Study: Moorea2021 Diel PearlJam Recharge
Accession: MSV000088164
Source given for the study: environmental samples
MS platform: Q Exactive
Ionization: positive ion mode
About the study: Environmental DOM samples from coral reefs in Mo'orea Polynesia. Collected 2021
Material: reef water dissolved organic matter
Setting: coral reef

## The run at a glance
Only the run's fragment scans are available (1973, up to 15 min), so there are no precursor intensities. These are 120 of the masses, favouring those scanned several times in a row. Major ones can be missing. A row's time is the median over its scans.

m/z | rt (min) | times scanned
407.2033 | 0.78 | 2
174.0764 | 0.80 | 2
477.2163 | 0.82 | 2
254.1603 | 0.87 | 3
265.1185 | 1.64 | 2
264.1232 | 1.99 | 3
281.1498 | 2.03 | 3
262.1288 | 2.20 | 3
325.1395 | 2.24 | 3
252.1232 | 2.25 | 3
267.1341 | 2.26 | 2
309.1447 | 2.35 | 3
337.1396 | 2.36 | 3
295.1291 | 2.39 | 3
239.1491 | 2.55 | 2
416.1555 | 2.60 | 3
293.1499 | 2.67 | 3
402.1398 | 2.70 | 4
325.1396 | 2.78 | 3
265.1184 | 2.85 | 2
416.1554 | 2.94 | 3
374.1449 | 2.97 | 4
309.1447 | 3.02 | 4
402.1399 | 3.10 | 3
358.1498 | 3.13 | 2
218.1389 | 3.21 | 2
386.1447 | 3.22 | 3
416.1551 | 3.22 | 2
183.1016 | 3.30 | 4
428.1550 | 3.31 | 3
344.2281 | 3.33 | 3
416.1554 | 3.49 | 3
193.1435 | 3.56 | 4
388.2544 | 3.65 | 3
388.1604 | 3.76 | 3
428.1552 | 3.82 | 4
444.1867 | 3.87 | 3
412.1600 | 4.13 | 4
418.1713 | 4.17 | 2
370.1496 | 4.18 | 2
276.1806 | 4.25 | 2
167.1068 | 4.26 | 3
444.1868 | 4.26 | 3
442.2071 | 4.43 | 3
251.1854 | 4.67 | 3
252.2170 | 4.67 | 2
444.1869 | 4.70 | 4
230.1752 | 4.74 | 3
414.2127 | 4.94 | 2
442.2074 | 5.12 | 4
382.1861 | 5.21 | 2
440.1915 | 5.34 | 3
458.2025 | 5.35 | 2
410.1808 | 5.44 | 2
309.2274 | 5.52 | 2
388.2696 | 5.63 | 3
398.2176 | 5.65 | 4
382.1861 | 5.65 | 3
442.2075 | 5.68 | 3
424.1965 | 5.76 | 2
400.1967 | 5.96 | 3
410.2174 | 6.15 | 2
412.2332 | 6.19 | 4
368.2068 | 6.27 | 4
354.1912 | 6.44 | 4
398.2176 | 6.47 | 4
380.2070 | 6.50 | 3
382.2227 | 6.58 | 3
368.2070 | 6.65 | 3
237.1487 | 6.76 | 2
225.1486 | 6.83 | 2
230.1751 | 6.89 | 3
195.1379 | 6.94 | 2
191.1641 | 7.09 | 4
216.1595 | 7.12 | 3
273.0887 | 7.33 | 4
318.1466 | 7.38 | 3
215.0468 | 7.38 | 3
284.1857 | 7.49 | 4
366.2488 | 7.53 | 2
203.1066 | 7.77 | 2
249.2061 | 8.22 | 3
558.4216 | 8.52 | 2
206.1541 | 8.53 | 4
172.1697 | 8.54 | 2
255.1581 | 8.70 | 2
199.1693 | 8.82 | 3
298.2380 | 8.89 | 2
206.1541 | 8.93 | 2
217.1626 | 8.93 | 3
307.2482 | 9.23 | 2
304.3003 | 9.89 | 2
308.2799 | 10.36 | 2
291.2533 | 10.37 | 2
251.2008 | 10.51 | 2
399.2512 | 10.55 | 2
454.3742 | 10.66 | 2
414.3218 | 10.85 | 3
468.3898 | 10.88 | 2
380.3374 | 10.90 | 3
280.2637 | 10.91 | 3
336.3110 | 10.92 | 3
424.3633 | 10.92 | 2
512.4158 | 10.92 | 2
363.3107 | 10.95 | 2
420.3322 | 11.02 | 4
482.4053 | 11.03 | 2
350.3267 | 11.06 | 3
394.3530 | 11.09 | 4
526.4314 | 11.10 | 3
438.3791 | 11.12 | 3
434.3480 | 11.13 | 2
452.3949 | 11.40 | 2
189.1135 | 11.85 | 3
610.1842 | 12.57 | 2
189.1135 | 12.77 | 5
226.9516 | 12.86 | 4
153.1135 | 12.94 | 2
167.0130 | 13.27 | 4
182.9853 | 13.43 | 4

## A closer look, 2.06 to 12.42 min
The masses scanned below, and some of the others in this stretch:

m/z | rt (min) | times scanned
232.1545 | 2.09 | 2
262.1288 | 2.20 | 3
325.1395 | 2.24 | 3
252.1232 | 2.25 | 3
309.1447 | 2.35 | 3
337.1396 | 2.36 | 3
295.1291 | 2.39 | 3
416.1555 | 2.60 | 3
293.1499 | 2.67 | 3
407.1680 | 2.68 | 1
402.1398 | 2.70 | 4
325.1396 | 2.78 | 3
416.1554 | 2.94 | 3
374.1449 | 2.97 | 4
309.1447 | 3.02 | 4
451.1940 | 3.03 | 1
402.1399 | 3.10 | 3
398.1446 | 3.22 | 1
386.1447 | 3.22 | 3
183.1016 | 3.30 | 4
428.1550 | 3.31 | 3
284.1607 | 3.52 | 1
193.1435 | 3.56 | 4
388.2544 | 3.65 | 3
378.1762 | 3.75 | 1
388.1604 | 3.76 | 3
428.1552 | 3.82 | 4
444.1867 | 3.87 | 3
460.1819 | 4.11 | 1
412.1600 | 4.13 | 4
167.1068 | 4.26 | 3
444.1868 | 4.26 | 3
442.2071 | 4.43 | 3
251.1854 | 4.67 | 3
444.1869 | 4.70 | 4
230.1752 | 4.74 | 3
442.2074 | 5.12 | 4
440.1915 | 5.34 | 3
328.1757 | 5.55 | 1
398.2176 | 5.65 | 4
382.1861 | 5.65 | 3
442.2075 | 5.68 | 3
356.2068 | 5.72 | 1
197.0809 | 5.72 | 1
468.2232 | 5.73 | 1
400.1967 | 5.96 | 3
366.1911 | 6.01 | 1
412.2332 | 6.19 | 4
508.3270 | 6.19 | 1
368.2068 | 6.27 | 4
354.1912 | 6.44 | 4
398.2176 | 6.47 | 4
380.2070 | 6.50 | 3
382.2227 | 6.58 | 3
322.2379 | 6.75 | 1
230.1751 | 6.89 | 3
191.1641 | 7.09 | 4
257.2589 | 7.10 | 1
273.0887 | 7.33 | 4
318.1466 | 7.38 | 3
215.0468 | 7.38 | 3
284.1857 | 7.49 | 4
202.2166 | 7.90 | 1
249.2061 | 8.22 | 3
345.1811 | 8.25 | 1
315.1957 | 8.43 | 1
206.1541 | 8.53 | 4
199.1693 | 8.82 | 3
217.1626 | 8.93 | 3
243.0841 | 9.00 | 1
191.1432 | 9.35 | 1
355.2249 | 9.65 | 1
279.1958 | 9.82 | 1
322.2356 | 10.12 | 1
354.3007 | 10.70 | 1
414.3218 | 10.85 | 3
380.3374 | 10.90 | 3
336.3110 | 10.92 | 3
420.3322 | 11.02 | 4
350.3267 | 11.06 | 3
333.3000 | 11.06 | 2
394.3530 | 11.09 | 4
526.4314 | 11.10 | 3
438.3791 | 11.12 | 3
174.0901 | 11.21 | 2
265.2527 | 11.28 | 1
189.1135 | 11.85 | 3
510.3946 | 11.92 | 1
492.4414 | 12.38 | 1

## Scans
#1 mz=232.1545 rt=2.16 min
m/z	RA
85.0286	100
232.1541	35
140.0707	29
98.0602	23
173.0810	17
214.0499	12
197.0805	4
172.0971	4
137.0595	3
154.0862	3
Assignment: Lipid: CAR 4:0 (C11H21NO4, [M+H]+). The spectrum gives chain length, not branching or attachment site.

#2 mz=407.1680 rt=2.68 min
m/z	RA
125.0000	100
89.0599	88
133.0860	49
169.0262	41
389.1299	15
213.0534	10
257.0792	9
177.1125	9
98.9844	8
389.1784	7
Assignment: Likely formula C14H31O11P ([M+H]+, ion C14H32O11P+). Class: Organic phosphoric acids and derivatives.
Ranked candidates for C14H31O11P [M+H]+: O=P(O)(O)OCCOCCOCCOCCOCCOCCOCCO (in silico), p=20% | other, p=80%

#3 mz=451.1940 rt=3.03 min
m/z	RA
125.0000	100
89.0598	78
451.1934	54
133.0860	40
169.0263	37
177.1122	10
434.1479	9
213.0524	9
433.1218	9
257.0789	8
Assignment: Likely formula C16H35O12P ([M+H]+, ion C16H36O12P+).
Ranked candidates for C16H35O12P [M+H]+: O=P(O)(O)OCCOCCOCCOCCOCCOCCOCCOCCO (in silico), p=10% | O=P(O)(OCCOCCOCCOCCO)OCCOCCOCCOCCO (in silico), p=6% | other, p=84%

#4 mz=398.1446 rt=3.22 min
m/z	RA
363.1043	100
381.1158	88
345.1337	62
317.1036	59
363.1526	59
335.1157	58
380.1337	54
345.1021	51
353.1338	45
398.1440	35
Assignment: Neutral losses: H2O to 380.1337. Composition C18H24NO9+; not identified further.

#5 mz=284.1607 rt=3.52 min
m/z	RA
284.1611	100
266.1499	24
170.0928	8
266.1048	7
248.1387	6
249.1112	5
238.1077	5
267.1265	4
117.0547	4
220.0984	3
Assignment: Best formula C13H21N3O4 as [M+H]+; not identified further.

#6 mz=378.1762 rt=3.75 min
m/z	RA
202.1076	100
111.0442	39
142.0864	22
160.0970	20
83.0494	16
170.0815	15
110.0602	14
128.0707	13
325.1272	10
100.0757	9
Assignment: Ion formula probably C16H28NO9+.

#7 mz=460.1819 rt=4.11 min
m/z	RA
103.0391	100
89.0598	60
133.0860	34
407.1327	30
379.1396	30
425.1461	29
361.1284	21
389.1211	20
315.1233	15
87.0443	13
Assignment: Likely formula C20H26O11 ([M+NH4]+, ion C20H30NO11+).

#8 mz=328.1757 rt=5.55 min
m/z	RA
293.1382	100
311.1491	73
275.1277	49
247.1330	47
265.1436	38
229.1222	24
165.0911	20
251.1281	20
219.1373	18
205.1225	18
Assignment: Likely formula C16H22O6 ([M+NH4]+, ion C16H26NO6+).

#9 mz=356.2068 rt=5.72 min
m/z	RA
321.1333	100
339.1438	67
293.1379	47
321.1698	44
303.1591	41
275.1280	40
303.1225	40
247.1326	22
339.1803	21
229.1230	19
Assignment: Neutral losses: NH3 to 339.1803, H2O + NH3 to 321.1698. Likely formula C18H26O6 ([M+NH4]+, ion C18H30NO6+).

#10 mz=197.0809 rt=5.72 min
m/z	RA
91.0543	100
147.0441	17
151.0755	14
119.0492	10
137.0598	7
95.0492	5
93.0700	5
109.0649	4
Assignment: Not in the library, but it fragments like 4-Hydroxyphenyllactic acid (CC(O)(C(=O)O)c1ccc(O)cc1) offset by +14.0157 = +CH2. Ion C10H13O4+, neutral C10H12O4. The formula is firmer than the structure.

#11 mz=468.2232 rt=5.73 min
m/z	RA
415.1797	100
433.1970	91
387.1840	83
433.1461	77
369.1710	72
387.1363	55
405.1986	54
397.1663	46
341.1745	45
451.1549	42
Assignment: Ion formula probably C23H34NO9+. This spectrum alone may not be enough to confirm it.

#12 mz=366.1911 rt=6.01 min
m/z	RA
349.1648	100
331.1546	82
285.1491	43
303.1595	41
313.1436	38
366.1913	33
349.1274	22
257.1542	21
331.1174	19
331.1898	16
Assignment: Likely formula C19H24O6 ([M+NH4]+, ion C19H28NO6+).

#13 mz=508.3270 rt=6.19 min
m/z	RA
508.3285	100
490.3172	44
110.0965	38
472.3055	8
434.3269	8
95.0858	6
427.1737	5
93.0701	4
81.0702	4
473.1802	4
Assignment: Composition C28H46NO7+; not identified further.

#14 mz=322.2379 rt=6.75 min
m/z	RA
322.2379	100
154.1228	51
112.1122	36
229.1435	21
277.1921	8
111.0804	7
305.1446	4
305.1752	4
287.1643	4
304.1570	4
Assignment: Composition C19H32NO3+; not identified further.

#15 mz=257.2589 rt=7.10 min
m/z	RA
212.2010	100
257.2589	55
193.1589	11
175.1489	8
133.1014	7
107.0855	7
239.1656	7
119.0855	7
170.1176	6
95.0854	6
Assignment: Likely formula C15H32N2O ([M+H]+, ion C15H33N2O+).
Ranked candidates for C15H32N2O [M+H]+: N-[3-(dimethylamino)propyl]decanamide, CCCCCCCCCC(=O)NCCCN(C)C, p=50% | other, p=50%

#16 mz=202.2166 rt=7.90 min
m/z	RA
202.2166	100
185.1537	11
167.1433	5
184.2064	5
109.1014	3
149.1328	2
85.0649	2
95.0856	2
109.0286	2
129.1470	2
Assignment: Neutral losses: H2O to 184.2064. Likely formula C12H27NO ([M+H]+, ion C12H28NO+).

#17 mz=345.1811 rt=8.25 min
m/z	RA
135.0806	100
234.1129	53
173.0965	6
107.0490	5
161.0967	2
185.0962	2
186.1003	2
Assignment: Composition C19H25N2O4+; not identified further.

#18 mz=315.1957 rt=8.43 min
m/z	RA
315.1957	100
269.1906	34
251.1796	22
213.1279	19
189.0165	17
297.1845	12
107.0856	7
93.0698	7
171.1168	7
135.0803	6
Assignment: Composition C20H27O3+; not identified further.

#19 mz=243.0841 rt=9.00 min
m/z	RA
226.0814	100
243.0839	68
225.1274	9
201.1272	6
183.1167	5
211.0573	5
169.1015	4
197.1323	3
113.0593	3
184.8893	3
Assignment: Likely formula C15H14OS ([M+H]+, ion C15H15OS+).
Ranked candidates for C15H14OS [M+H]+: 9,9-dimethylthioxanthene 10-oxide, CC1(C)c2ccccc2S(=O)c2ccccc21, p=10% | 2,7-dimethyl-9H-thioxanthene 10-oxide, Cc1ccc2c(c1)Cc1cc(C)ccc1S2=O, p=7% | 2-ethyl-8-methyldibenzothiophene 5-oxide, CCc1ccc2c(c1)-c1cc(C)ccc1S2=O, p=4% | 1,2-dimethyl-9H-thioxanthene 10-oxide, Cc1ccc2c(c1C)Cc1ccccc1S2=O, p=4% | other, p=75%

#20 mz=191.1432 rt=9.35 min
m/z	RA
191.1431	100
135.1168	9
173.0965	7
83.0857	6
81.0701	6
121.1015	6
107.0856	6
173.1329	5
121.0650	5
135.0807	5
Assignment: Composition C13H19O+; not identified further.

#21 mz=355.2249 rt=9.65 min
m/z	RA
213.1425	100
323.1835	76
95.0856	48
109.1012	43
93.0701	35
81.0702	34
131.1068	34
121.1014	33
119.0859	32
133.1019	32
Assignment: Ion formula probably C16H36O6P+. This spectrum alone may not be enough to confirm it.
Ranked candidates for C16H35O6P [M+H]+: CCCCOCCOP(=O)(OCCCC)OCCOCCCC (in silico), p=10% | other, p=90%

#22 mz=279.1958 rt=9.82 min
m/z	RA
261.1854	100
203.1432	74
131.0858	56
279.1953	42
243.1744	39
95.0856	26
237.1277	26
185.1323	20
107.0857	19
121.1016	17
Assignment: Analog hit: 5-hydroxyculmorin | CC1(C)C(O)CCC2(C)C3C(O)CC2(C)C(O)C31 | [M+H-H2O]+ | delta +42.0106 | +C2H2O. Ion formula C17H27O3+. Treat the relationship as a lead only.

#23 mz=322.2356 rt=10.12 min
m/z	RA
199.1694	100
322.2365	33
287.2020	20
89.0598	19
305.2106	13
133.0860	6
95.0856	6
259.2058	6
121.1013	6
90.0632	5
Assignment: Composition C17H33NNaO3+; not identified further. This ion alone may not settle the call.

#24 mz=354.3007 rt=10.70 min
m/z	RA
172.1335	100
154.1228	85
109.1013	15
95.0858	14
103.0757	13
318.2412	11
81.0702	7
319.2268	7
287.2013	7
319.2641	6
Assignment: Likely formula C21H39NO3 ([M+H]+, ion C21H40NO3+).
Ranked candidates for C21H39NO3 [M+H]+: 2-[1-[(dodecanoylamino)methyl]cyclohexyl]acetic acid, CCCCCCCCCCCC(=O)NCC1(CC(=O)O)CCCCC1, p=50% | other, p=50%

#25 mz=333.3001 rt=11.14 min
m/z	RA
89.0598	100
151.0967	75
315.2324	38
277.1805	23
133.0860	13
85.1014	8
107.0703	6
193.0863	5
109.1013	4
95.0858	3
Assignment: [M+H]+ of C19H40O4; a weak lead is 2-[2-(2-tridecoxyethoxy)ethoxy]ethanol, CCCCCCCCCCCCCOCCOCCOCCO or something close to it. Class: Organooxygen compounds.
Ranked candidates for C19H40O4 [M+H]+: 2-[2-(2-tridecoxyethoxy)ethoxy]ethanol, CCCCCCCCCCCCCOCCOCCOCCO, p=36% | other, p=64%

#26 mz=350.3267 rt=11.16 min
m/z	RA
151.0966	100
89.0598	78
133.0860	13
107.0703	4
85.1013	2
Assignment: Comes out with scan 25, and the two masses fit one molecule, C19H40O4, as [M+H]+ there and [M+NH4]+ here. [M+NH4]+ of C19H40O4; a weak lead is 2-[2-(2-tridecoxyethoxy)ethoxy]ethanol, CCCCCCCCCCCCCOCCOCCOCCO or something close to it.

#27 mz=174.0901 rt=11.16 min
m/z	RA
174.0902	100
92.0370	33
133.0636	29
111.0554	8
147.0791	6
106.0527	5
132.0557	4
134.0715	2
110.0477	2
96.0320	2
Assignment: Neutral losses: HCN to 147.0791. Small ions: 134.0715 C7H8N3+, 132.0557 C7H6N3+. No confident formula. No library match.

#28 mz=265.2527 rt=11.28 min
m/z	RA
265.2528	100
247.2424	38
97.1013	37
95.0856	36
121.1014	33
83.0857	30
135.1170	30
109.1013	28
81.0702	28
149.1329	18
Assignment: Composition C18H33O+; not identified further. Class: Fatty Acyls.

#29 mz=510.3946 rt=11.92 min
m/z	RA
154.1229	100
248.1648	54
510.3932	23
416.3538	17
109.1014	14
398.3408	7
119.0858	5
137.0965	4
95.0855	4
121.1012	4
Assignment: Composition C33H52NO3+; not identified further.

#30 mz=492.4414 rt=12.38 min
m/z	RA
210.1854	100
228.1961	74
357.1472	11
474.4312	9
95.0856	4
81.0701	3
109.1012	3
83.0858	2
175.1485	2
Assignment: [M+H]+ of Cer 31:3;O2, C31H57NO3.

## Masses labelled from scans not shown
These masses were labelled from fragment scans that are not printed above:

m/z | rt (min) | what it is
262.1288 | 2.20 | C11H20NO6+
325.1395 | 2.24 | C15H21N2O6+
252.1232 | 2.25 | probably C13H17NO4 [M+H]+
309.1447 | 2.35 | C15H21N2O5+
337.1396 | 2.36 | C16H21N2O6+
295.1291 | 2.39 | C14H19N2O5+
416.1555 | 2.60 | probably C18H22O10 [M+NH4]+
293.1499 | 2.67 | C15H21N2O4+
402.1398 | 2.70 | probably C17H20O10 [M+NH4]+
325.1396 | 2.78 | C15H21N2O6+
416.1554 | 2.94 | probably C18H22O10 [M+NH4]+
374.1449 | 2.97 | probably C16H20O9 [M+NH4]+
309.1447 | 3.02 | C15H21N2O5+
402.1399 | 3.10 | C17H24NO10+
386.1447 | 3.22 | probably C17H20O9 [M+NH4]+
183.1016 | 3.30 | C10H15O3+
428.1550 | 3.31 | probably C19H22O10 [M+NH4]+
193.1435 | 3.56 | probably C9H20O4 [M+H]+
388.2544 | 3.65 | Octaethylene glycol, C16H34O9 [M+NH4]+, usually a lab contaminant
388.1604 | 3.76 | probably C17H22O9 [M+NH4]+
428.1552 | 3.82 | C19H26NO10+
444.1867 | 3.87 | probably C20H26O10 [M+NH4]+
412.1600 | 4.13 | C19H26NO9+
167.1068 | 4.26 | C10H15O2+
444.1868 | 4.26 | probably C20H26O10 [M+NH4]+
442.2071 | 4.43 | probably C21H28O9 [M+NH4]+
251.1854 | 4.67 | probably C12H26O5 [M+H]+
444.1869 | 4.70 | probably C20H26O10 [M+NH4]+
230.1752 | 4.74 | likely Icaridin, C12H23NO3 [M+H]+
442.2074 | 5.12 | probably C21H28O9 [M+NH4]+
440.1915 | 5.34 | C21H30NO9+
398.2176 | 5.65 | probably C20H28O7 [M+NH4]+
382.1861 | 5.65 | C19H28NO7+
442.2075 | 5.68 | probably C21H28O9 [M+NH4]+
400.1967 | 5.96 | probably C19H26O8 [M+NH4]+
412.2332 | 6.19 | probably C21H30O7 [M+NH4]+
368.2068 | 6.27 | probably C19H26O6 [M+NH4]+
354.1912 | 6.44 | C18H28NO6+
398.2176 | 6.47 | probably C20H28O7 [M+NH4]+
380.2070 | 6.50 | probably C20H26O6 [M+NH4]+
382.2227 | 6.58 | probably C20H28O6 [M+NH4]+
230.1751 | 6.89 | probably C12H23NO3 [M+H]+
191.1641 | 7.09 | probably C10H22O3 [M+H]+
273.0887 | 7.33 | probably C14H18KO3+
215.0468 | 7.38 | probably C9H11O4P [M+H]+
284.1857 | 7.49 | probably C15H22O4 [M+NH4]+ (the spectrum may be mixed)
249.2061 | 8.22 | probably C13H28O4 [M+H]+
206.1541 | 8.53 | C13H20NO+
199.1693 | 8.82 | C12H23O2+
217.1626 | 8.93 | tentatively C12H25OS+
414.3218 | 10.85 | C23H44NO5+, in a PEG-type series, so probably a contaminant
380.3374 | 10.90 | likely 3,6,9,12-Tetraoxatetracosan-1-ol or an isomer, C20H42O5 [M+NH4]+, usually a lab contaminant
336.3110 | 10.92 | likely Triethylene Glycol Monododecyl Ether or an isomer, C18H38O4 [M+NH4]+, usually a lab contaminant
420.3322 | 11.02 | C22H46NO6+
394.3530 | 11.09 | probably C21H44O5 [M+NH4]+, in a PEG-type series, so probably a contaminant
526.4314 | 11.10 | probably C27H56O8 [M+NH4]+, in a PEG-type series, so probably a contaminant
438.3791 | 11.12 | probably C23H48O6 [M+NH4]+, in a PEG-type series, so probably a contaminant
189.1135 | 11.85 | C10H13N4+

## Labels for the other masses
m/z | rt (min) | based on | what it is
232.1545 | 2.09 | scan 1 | CAR 4:0, C11H21NO4 [M+H]+
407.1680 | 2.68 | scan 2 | probably C14H31O11P [M+H]+
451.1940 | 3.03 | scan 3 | probably C16H35O12P [M+H]+
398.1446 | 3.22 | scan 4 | probably C18H24NO9+
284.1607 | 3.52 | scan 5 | probably C13H21N3O4 [M+H]+
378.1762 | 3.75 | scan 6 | tentatively C16H28NO9+
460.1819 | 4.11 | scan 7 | probably C20H26O11 [M+NH4]+
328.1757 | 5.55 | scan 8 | probably C16H22O6 [M+NH4]+
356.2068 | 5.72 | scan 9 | probably C18H26O6 [M+NH4]+
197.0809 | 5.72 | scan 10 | C10H13O4+
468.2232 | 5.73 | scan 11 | tentatively C23H34NO9+
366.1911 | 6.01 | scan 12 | probably C19H24O6 [M+NH4]+
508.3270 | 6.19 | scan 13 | C28H46NO7+
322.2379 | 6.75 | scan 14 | C19H32NO3+
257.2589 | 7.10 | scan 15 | probably C15H32N2O [M+H]+
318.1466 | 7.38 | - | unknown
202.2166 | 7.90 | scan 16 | probably C12H27NO [M+H]+
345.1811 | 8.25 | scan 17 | C19H25N2O4+
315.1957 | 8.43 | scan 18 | C20H27O3+
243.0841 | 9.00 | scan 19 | probably C15H14OS [M+H]+
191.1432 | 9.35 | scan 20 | C13H19O+
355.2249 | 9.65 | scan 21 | tentatively C16H36O6P+
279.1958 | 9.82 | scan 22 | C17H27O3+
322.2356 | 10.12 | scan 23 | probably C17H33NNaO3+
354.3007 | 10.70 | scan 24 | probably C21H39NO3 [M+H]+
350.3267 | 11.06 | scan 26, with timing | probably [M+NH4]+ of the molecule that gives 333.3000 (tentatively 2-[2-(2-tridecoxyethoxy)ethoxy]ethanol or an isomer), usually a lab contaminant
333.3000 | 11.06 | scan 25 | tentatively 2-[2-(2-tridecoxyethoxy)ethoxy]ethanol or an isomer, C19H40O4 [M+H]+, usually a lab contaminant
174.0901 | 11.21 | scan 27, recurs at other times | unknown (perhaps background, or a peak's tail)
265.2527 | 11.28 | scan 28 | C18H33O+
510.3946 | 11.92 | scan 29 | C33H52NO3+
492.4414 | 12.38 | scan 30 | Cer 31:3;O2, C31H57NO3 [M+H]+

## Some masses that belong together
- At 11.06 min, 2 masses probably come from one molecule, tentatively 2-[2-(2-tridecoxyethoxy)ethoxy]ethanol or an isomer (C19H40O4), usually a lab contaminant: 333.3000 [M+H]+ and 350.3267 [M+NH4]+.